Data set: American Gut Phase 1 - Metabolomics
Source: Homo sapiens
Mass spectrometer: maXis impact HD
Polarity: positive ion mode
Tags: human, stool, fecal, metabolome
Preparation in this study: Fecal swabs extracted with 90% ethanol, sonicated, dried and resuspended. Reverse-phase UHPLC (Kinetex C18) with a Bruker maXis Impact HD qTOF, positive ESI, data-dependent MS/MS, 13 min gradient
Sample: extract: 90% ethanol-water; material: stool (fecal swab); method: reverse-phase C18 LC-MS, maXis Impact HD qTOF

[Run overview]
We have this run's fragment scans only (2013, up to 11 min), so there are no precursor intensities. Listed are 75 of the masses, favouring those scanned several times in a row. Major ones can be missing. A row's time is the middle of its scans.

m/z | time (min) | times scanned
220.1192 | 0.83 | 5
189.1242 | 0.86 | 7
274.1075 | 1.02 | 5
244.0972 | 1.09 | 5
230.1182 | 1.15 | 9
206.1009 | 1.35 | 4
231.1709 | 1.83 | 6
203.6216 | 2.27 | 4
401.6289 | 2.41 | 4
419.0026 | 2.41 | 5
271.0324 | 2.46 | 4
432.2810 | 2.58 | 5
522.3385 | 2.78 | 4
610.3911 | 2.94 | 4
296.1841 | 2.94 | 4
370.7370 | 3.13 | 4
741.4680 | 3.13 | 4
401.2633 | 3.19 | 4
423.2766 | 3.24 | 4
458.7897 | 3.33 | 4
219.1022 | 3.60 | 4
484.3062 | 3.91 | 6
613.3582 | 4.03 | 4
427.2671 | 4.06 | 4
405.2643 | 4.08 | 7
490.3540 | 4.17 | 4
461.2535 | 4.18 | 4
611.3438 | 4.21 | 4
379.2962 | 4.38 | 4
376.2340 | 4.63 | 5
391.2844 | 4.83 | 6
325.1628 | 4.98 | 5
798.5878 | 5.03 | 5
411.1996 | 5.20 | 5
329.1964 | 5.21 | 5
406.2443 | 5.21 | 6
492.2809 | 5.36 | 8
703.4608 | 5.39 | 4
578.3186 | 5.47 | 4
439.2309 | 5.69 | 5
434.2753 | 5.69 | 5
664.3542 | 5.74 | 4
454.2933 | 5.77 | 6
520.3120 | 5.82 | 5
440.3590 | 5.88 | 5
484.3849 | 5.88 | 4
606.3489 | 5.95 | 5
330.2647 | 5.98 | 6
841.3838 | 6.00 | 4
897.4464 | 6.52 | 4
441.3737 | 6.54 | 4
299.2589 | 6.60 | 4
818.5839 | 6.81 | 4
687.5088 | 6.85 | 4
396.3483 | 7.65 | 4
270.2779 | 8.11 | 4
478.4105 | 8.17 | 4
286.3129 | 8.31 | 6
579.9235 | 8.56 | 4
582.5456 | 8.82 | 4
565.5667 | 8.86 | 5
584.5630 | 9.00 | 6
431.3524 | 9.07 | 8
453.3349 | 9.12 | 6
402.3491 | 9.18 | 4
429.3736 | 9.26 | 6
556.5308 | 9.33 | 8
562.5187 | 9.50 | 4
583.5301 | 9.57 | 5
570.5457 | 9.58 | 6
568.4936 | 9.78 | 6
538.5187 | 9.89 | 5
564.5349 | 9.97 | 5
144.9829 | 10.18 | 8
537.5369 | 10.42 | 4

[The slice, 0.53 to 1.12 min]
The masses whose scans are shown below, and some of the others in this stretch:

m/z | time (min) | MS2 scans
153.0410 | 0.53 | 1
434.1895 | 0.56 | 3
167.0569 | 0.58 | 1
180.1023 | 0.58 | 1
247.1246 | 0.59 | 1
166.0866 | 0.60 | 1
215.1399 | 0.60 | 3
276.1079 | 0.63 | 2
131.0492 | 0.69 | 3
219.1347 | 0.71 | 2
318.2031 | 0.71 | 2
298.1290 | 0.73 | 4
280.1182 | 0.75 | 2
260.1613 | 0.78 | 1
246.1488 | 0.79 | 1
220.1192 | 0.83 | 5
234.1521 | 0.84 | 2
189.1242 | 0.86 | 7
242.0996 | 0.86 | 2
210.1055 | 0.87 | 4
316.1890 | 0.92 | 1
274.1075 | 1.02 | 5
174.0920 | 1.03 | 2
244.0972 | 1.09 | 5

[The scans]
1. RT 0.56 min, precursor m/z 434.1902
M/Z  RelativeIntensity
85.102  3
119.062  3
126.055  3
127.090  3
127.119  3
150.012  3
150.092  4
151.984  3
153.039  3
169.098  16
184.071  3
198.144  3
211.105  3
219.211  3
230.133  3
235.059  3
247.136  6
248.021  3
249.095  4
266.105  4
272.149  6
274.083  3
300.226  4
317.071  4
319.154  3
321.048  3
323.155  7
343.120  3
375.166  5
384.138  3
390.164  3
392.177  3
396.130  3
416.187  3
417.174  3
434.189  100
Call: Fragments with one fitting formula: 150.092 C9H12NO+, 85.102 C6H13+.

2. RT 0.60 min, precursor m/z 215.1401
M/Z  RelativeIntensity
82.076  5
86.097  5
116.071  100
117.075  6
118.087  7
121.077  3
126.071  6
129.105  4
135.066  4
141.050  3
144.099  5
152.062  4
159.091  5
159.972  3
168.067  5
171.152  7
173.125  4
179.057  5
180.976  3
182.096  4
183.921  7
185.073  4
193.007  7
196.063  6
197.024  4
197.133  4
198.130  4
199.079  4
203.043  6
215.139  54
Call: Likely formula C10H18N2O3 ([M+H]+, ion C10H19N2O3+). Class: Carboxylic acids and derivatives. A better scan would help confirm this.
Fragment ions: 215.139: C10H19N2O3+ (precursor); 116.071: C5H10NO2+ (C5H9NO lost); 86.097: C5H12N+ (C5H7NO3 lost)

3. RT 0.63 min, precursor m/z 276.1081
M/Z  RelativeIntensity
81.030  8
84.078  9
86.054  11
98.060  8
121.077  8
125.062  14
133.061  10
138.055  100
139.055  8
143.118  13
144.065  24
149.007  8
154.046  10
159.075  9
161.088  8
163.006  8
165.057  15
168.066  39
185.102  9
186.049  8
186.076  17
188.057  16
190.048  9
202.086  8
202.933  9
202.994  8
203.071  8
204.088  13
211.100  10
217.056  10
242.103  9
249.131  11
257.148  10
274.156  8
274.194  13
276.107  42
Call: Best ion formula, uncertain: C11H18NO7+.
Fragment ions: 276.107: C11H18NO7+ (precursor); 186.076: C8H12NO4+ (C3H6O3 lost); 168.066: C8H10NO3+ (C3H8O4 lost); 149.007: C4H5O6+ (C7H13NO lost); 144.065: C6H10NO3+ (C5H8O4 lost); 138.055: C7H8NO2+ (C4H10O5 lost); 98.060: C5H8NO+ (C6H10O6 lost)

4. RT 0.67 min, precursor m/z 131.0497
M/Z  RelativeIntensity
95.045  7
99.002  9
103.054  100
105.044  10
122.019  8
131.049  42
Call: Composition C9H7O+; not identified further. A better scan would help confirm this.
Fragment ions: 131.049: C9H7O+ (precursor); 103.054: C8H7+ (CO lost)

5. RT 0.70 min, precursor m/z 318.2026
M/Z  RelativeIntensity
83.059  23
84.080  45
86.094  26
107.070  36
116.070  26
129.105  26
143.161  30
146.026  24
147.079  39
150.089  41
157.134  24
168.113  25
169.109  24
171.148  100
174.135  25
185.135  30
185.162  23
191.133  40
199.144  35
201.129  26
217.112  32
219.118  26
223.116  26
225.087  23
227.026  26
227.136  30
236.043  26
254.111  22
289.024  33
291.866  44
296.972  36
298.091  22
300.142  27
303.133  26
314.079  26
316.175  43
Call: Fragments with one fitting formula: 157.134 C8H17N2O+, 116.070 C5H10NO2+, 107.070 C4H11O3+, 84.080 C5H10N+. Commonly read as 84.080 (lysine or pipecolate immonium), though other structures fit.

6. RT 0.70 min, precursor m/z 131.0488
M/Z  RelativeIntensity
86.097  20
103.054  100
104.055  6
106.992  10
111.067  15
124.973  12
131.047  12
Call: Precursor loses CO to 103.054. Fragments with one fitting formula: 103.054 C8H7+.

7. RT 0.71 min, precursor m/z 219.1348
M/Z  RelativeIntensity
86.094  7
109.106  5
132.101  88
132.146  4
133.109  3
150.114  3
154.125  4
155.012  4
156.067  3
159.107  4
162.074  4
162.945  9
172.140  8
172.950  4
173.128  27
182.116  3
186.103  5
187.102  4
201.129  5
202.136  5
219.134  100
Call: Tentatively Serylleucine, CC(C)CC(NC(=O)C(N)CO)C(=O)O or a related isomer (C9H18N2O4, [M+H]+).
Fragment ions: 219.134: C9H19N2O4+ (precursor); 173.128: C8H17N2O2+ (CH2O2 lost); 132.101: C6H14NO2+ (C3H5NO2 lost)
Candidates for C9H18N2O4 [M+H]+, with the chance of each: Serylleucine, CC(C)CC(NC(=O)C(N)CO)C(=O)O: 0.47; Ser-Ile, CCC(C)C(NC(=O)C(N)CO)C(=O)O: 0.08; not listed: 0.45

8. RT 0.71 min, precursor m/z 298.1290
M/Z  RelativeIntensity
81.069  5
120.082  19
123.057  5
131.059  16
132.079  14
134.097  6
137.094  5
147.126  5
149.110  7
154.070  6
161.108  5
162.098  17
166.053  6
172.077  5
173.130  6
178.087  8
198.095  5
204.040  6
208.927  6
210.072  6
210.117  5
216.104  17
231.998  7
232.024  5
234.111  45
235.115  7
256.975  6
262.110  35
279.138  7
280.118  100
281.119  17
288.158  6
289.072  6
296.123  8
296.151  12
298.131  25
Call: Composition C14H20NO6+; not identified further.

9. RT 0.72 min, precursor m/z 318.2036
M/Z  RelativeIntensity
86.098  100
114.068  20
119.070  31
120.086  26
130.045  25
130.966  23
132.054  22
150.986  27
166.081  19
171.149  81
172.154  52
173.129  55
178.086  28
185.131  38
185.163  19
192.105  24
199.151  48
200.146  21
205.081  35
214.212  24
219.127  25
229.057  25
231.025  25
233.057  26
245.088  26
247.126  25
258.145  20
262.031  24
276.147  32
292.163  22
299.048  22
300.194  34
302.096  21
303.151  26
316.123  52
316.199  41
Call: Precursor loses H2O to 300.194. Fragments with one fitting formula: 171.149 C9H19N2O+, 119.070 C5H11O3+.

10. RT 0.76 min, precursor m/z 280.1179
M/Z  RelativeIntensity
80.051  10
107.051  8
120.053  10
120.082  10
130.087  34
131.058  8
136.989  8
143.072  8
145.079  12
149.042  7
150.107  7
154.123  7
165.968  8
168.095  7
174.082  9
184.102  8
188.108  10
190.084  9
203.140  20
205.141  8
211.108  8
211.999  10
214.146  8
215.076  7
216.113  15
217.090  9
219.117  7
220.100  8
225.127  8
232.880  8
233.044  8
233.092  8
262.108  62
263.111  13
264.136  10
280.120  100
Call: Precursor loses H2O to 262.108. Fragments with one fitting formula: 130.087 C6H12NO2+, 120.082 C8H10N+. Commonly read as 120.082 (phenylalanine immonium), though other structures fit.

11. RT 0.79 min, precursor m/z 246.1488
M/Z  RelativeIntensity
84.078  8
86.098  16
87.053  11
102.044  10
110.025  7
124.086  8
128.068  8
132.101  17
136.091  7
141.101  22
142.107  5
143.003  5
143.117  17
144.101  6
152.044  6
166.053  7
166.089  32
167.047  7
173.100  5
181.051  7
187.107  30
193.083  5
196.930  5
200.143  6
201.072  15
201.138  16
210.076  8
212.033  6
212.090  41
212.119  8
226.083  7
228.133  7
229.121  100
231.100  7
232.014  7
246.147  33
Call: Best ion formula, uncertain: C15H20NO2+. Some main peaks are unassigned, so the spectrum may be mixed.

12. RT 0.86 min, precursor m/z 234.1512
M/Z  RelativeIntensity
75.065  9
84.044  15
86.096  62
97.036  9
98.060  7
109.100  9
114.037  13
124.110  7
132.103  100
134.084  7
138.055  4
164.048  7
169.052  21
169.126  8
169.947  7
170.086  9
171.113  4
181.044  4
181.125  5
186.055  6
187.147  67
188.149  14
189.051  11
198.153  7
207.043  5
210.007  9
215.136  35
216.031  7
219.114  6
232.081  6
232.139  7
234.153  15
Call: Fragments with one fitting formula: 86.096 C5H12N+. Commonly read as 86.096 (leucine or isoleucine immonium), though other structures fit.

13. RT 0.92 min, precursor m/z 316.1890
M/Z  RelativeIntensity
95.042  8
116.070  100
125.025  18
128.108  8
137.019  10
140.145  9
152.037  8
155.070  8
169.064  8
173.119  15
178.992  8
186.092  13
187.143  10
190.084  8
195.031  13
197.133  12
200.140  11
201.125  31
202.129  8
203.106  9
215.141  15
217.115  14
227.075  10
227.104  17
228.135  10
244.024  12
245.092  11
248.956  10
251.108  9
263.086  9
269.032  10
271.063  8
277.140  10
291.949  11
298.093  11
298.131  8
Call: Fragments with one fitting formula: 155.070 C8H11O3+, 116.070 C5H10NO2+.

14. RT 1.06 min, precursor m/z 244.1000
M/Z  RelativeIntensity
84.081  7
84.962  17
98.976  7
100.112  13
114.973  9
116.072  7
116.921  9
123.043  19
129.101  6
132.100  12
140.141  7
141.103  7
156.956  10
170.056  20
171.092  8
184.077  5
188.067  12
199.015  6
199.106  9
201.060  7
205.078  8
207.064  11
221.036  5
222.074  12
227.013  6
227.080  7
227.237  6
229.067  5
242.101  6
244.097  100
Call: Fragments with one fitting formula: 100.112 C6H14N+, 84.081 C5H10N+. Commonly read as 84.081 (lysine or pipecolate immonium), though other structures fit.

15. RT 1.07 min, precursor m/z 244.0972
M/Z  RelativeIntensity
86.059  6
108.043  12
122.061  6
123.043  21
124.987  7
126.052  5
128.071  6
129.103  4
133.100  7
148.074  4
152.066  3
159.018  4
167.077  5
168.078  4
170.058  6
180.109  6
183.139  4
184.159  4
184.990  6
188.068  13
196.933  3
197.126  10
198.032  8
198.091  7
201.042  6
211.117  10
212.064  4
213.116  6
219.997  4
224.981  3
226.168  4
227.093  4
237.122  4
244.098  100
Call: Best ion formula, uncertain: C14H14NO3+.

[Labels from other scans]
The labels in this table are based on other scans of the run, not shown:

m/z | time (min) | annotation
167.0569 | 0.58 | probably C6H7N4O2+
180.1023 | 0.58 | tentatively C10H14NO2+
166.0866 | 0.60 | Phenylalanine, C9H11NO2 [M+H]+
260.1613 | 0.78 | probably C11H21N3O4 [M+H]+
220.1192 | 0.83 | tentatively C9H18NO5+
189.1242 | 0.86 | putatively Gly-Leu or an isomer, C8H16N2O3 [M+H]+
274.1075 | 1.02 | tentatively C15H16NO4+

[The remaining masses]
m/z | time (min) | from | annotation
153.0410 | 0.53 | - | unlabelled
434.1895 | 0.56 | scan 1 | unlabelled
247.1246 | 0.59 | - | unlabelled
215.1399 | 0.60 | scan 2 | probably C10H18N2O3 [M+H]+
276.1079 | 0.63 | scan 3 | tentatively C11H18NO7+
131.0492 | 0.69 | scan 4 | probably C9H7O+
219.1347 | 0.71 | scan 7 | tentatively Serylleucine or an isomer, C9H18N2O4 [M+H]+
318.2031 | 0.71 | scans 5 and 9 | unlabelled
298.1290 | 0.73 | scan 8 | probably C14H20NO6+
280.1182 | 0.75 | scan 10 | unlabelled
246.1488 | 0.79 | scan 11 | tentatively C15H20NO2+ (the spectrum may be mixed)
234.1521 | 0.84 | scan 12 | unlabelled
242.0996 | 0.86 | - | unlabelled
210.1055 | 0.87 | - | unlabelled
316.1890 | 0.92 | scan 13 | unlabelled
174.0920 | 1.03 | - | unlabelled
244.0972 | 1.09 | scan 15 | tentatively C14H14NO3+